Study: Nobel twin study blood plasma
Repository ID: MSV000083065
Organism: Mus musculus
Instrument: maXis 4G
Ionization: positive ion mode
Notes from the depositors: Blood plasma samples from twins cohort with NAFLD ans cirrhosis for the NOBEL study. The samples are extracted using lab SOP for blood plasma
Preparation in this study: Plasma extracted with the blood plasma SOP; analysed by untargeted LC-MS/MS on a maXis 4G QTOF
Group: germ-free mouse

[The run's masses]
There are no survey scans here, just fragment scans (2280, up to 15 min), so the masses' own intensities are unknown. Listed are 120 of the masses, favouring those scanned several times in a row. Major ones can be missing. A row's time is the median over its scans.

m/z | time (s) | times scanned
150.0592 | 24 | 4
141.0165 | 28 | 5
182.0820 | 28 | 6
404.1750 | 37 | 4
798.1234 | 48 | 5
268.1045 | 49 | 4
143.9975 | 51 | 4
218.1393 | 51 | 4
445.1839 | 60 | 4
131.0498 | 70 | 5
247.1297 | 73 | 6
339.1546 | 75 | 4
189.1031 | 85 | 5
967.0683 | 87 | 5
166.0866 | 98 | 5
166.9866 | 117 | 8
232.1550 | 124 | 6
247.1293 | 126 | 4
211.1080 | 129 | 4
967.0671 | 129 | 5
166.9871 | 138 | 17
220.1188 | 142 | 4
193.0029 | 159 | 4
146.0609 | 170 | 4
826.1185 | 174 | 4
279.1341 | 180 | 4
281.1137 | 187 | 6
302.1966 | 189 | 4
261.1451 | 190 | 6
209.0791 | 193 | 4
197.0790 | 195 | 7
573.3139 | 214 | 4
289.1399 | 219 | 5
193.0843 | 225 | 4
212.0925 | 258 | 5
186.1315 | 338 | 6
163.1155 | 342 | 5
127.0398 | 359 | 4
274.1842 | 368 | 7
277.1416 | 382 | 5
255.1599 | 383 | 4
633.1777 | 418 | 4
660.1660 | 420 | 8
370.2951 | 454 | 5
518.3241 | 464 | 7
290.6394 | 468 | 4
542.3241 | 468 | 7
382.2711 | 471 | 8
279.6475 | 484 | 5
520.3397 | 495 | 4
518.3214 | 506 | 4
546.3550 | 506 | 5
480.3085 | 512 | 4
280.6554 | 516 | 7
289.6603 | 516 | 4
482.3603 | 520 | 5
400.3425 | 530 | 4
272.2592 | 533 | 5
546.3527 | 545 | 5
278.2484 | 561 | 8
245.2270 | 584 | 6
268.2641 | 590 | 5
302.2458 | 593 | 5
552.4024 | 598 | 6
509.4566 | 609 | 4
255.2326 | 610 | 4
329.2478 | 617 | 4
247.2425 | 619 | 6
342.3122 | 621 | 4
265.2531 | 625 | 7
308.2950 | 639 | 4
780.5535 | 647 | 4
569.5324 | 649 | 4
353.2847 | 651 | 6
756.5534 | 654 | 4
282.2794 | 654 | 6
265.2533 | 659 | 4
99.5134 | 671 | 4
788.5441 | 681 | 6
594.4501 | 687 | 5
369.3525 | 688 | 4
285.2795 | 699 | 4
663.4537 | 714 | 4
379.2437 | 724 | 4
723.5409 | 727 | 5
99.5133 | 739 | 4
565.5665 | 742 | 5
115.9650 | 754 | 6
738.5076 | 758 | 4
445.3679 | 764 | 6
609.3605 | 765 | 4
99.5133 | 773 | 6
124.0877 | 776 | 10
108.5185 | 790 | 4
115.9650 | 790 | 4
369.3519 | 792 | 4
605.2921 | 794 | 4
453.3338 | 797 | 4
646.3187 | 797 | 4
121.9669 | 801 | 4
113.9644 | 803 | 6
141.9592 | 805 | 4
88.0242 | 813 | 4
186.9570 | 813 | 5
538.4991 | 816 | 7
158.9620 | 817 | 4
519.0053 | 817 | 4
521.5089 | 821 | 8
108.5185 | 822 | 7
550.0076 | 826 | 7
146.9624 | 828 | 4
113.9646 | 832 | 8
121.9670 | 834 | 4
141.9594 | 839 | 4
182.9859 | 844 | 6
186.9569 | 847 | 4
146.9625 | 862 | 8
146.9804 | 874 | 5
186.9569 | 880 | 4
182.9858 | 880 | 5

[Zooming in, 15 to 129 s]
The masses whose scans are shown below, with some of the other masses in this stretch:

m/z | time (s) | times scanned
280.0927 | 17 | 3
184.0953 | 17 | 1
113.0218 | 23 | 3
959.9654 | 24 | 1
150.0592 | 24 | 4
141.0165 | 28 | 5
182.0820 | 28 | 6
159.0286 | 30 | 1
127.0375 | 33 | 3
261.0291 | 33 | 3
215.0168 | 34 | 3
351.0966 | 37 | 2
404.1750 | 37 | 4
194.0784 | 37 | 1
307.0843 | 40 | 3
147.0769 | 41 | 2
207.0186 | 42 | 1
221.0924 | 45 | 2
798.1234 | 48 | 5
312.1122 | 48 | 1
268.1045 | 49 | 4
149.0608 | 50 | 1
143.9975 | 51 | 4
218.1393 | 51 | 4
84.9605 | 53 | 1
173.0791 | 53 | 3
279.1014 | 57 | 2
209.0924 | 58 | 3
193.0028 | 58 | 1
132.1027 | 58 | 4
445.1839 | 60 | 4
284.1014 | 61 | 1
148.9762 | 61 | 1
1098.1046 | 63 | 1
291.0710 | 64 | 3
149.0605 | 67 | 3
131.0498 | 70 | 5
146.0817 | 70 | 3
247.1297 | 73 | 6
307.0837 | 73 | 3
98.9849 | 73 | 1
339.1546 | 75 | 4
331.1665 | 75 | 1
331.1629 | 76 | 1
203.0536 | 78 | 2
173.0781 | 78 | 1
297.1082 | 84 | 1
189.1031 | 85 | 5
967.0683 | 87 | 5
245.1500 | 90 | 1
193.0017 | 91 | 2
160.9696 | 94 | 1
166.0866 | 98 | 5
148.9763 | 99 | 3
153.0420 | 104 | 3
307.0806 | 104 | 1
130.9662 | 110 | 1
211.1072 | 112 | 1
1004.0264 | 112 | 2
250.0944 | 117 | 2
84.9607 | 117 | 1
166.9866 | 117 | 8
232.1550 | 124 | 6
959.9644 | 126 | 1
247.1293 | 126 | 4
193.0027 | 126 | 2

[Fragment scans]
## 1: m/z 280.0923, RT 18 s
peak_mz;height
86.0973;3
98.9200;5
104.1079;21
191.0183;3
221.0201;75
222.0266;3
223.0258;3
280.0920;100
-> [M+Na]+ of C8H20NO6P: Glycero-3-phosphocholine, C[N+](C)(C)CCOP(=O)([O-])OCC(O)CO. Estimated probability 0.93. Class: Glycerophospholipids.
Chance of each structure for C8H20NO6P [M+Na]+:
  Glycero-3-phosphocholine, C[N+](C)(C)CCOP(=O)([O-])OCC(O)CO, p=93%
  other, p=7%

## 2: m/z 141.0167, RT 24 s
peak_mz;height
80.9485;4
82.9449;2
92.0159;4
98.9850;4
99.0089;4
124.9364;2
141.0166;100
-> Likely inorganic or metal-containing ion. Estimated probability 0.65.

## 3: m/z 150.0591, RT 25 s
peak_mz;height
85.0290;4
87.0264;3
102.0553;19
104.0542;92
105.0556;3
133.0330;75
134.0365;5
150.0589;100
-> Assigned ions: 133.0330 C5H9O2S+, 104.0542 C4H10NS+, 102.0553 C4H8NO2+. [M+H]+ of C5H11NO2S: Methionine, CSCCC(N)C(=O)O. Estimated probability 0.91. Class: Carboxylic acids and derivatives.
Chance of each structure for C5H11NO2S [M+H]+:
  Methionine, CSCCC(N)C(=O)O, p=91%
  other, p=9%

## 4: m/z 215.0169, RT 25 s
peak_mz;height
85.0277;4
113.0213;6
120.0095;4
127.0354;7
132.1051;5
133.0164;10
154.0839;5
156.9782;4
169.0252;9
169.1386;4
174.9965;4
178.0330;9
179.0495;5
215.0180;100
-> Best ion formula, uncertain: C6H8NaO7+. A better scan would help confirm this.

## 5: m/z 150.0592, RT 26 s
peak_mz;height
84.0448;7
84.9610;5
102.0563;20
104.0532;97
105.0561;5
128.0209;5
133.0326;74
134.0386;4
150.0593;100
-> Losses from the precursor: NH3 to 133.0326, CH2O2 to 104.0532, CH4S to 102.0563. Fragments: 133.0326 C5H9O2S+, 104.0532 C4H10NS+, 102.0563 C4H8NO2+, 84.0448 C4H6NO+. [M+H]+ of C5H11NO2S, probably Methionine, CSCCC(N)C(=O)O. Estimated probability 0.90. Class: Carboxylic acids and derivatives.
Chance of each structure for C5H11NO2S [M+H]+:
  Methionine, CSCCC(N)C(=O)O, p=90%
  other, p=10%

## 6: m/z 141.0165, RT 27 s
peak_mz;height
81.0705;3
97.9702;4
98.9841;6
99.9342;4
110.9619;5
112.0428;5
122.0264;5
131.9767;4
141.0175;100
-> Likely inorganic or metal-containing ion. Estimated probability 0.65.

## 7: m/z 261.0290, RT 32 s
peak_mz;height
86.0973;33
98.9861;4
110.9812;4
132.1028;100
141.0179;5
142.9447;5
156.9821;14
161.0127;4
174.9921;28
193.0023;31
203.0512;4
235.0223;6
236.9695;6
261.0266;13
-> Formula: undetermined. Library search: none.

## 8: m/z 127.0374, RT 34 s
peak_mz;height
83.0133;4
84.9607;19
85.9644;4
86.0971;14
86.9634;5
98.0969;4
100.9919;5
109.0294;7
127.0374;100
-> Low-mass fragments fit 83.0133 C4H3O2+. Formula: undetermined. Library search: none.

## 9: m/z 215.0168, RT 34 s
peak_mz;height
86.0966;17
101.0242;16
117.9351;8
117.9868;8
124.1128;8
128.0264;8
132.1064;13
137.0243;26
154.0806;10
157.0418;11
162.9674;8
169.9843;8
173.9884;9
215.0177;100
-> Low-mass fragments fit 101.0242 C4H5O3+. Formula: undetermined. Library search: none.

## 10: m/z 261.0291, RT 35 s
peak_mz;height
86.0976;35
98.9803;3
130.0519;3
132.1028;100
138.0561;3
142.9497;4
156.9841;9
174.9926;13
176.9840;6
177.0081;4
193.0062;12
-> Formula: undetermined. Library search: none.

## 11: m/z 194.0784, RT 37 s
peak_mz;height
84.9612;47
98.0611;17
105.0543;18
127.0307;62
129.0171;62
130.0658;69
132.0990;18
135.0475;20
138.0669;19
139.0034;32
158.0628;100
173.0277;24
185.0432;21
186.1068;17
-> Low-mass fragments fit 98.0611 C5H8NO+. Formula: undetermined. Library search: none.

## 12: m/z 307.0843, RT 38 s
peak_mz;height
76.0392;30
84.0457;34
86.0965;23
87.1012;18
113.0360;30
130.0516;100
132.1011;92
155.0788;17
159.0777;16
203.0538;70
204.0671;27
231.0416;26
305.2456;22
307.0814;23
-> Low-mass fragments fit 86.0965 C5H12N+, 76.0392 C2H6NO2+. Formula: undetermined. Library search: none.

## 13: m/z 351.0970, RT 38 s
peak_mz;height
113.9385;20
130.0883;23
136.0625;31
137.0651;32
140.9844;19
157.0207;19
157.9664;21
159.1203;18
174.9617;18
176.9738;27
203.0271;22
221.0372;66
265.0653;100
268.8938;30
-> Low-mass fragments fit 136.0625 C5H6N5+. Formula: undetermined. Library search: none.

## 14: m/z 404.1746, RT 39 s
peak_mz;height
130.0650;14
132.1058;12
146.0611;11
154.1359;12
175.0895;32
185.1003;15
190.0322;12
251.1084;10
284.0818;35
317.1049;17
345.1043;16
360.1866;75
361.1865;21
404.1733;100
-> Losses from the precursor: CO2 to 360.1866, C3H9N to 345.1043. Formula: undetermined. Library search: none.

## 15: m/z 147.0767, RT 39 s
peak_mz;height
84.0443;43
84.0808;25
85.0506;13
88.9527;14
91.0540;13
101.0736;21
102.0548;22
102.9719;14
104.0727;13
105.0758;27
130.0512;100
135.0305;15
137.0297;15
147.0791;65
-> Losses from the precursor: NH3 to 130.0512, HNCO to 104.0727, CH3NO to 102.0548. Low-mass fragments fit 130.0512 C5H8NO3+, 84.0808 C5H10N+, 84.0443 C4H6NO+. Formula: undetermined. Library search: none.

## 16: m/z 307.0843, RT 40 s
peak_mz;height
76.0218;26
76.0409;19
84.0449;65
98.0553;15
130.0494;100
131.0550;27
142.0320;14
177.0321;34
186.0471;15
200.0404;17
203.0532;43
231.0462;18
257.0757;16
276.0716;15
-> Low-mass fragments fit 84.0449 C4H6NO+. Formula: undetermined. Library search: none.

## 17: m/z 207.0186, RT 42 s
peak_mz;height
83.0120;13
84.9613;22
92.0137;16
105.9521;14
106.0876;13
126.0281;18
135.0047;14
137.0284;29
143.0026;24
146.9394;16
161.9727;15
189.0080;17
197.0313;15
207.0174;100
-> Losses from the precursor: H2O to 189.0080, CH2O2 + H2O to 143.0026. Formula: undetermined. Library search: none.

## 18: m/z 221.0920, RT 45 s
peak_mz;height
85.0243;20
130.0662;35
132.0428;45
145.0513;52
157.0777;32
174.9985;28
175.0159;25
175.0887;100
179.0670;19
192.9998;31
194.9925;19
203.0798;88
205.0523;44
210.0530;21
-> Losses from the precursor: CH2O2 to 175.0887, CH2O2 + H2O to 157.0777. Low-mass fragments fit 130.0662 C9H8N+. Formula: undetermined. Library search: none.

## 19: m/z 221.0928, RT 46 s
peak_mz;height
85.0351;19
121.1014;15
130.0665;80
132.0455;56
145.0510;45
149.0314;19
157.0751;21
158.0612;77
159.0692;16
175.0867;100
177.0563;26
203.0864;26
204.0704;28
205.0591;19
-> Ion C11H13N2O3+, likely [M+H]+ of C11H12N2O3; structure open. A better scan would help confirm this. Estimated probability 0.87.
Chance of each structure for C11H12N2O3 [M+H]+:
  Oxindolylalanine, NC(CC1C(=O)Nc2ccccc21)C(=O)O, p=31%
  2-amino-3-(3-hydroxyindol-3-yl)propanoic acid, NC(CC1(O)C=Nc2ccccc21)C(=O)O, p=5%
  O=CC1CC2(O)c3ccccc3NC2(O)N1, p=3%
  other, p=61%

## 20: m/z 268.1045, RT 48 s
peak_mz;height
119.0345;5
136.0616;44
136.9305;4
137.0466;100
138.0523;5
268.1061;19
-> Ion C10H14N5O4+, likely [M+H]+ of C10H13N5O4; structure open. A better scan would help confirm this. Estimated probability 0.71.
Chance of each structure for C10H13N5O4 [M+H]+:
  Adenosine, Nc1ncnc2c1ncn2C1OC(CO)C(O)C1O, p=28%
  2-(hydroxymethyl)-5-(2-imino-1H-purin-9-yl)oxolane-3,4-diol, N=c1nc2c(c[nH]1)ncn2C1OC(CO)C(O)C1O, p=3%
  other, p=69%

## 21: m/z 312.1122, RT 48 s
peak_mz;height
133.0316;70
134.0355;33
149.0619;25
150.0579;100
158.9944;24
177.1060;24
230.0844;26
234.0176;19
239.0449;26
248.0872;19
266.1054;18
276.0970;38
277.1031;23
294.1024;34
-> Losses from the precursor: H2O to 294.1024. Formula: undetermined. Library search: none.

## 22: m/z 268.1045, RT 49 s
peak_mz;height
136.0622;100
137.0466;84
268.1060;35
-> Losses from the precursor: C5H8O4 to 136.0622. [M+H]+ of C10H13N5O4, probably Adenosine, Nc1ncnc2c1ncn2C1OC(CO)C(O)C1O. Estimated probability 0.81.
Chance of each structure for C10H13N5O4 [M+H]+:
  Adenosine, Nc1ncnc2c1ncn2C1OC(CO)C(O)C1O, p=81%
  other, p=19%

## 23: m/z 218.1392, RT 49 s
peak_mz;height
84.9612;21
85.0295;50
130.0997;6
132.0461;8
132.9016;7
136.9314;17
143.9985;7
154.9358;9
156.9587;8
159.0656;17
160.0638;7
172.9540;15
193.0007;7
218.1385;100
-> Losses from the precursor: C3H9N to 159.0656. Assigned product ions: 159.0656 C7H11O4+, 85.0295 C4H5O2+. Best ion formula, uncertain: C10H20NO4+.

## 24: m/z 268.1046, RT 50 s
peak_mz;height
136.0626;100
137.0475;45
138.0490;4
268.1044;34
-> Losses from the precursor: C5H8O4 to 136.0626. [M+H]+ of C10H13N5O4, probably Adenosine, Nc1ncnc2c1ncn2C1OC(CO)C(O)C1O. Estimated probability 0.83.
Chance of each structure for C10H13N5O4 [M+H]+:
  Adenosine, Nc1ncnc2c1ncn2C1OC(CO)C(O)C1O, p=83%
  other, p=17%

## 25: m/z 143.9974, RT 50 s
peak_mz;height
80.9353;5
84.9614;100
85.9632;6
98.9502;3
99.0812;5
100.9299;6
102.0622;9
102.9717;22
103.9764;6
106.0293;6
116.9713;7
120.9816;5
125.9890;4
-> Likely calcium adduct ion: CaC3H6NO3+. Estimated probability 0.58.

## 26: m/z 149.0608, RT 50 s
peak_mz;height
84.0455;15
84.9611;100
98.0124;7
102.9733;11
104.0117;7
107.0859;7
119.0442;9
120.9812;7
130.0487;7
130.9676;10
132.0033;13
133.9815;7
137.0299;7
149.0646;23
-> Formula: undetermined. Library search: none.

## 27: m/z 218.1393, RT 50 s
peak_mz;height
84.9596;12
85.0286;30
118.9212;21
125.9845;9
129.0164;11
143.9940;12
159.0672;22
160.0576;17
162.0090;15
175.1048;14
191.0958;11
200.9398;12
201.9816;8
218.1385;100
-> Losses from the precursor: C3H9N to 159.0672. The ion is C10H20NO4+. A better scan would help confirm this.

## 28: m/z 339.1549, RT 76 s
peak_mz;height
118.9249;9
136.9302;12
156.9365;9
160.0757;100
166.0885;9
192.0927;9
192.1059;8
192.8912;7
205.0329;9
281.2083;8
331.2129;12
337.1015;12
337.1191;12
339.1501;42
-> Best ion formula, uncertain: C16H23N2O6+. A better scan would help confirm this. Estimated probability 0.81.

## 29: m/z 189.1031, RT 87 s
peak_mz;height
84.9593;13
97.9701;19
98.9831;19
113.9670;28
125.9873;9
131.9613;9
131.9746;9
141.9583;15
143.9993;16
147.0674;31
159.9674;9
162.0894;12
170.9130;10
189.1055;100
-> Low-mass fragments fit 147.0674 C7H7N4+. Formula: undetermined. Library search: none.

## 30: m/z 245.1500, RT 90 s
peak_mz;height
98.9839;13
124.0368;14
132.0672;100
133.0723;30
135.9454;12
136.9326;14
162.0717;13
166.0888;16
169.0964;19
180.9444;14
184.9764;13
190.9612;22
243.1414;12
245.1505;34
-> Formula: undetermined. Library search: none.

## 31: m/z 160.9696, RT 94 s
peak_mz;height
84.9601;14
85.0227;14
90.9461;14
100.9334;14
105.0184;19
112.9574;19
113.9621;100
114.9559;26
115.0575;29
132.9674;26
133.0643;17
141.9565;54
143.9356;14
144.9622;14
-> Likely inorganic or metal-containing ion. Estimated probability 0.65.

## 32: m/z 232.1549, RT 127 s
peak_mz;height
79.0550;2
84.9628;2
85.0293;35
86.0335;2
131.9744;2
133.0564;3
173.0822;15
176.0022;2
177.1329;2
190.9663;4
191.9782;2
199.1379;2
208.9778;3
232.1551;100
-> Assigned product ions: 173.0822 C8H13O4+, 85.0293 C4H5O2+, 79.0550 C6H7+. The ion is C11H22NO4+. Estimated probability 0.96.

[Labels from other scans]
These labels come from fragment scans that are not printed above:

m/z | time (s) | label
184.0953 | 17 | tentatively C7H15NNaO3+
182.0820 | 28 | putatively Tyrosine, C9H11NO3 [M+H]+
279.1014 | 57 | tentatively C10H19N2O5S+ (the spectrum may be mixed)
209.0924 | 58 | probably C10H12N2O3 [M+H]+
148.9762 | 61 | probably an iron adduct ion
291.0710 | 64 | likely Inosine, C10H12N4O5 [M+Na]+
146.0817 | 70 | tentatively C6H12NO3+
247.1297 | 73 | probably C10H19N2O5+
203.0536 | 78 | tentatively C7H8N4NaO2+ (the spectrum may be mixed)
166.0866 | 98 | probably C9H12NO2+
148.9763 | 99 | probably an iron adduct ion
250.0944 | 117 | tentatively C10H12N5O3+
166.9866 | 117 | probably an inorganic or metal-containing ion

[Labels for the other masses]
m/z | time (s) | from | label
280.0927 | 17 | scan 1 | Glycero-3-phosphocholine, C8H20NO6P [M+Na]+
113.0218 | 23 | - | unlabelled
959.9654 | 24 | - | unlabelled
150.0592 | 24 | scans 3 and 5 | Methionine, C5H11NO2S [M+H]+
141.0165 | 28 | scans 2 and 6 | probably an inorganic or metal-containing ion
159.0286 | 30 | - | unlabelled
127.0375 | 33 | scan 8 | unlabelled
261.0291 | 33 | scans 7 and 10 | unlabelled
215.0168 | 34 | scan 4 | tentatively C6H8NaO7+
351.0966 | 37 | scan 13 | unlabelled
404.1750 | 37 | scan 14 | unlabelled
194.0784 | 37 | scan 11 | unlabelled
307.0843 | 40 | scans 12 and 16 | unlabelled
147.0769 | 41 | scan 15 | unlabelled
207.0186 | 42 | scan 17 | unlabelled
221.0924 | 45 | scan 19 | probably C11H12N2O3 [M+H]+
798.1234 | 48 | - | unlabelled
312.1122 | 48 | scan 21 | unlabelled
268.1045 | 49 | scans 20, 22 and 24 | likely Adenosine, C10H13N5O4 [M+H]+
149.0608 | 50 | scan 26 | unlabelled
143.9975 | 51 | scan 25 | probably a calcium adduct ion
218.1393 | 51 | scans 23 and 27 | tentatively C10H20NO4+
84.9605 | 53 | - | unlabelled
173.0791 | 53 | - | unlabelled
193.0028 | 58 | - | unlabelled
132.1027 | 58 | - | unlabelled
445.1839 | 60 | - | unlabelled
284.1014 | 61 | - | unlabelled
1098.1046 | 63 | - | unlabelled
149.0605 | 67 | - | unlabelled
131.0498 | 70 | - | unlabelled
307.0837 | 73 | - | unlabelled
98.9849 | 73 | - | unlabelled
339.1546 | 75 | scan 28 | tentatively C16H23N2O6+
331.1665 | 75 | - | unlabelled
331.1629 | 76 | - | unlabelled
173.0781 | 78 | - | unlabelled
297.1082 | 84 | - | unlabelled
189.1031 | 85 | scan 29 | unlabelled
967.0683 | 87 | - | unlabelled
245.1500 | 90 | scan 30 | unlabelled
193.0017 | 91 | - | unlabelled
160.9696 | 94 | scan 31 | probably an inorganic or metal-containing ion
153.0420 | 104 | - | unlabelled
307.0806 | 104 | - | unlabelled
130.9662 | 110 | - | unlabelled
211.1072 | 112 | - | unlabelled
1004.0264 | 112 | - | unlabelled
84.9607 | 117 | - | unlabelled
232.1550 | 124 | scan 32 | C11H22NO4+
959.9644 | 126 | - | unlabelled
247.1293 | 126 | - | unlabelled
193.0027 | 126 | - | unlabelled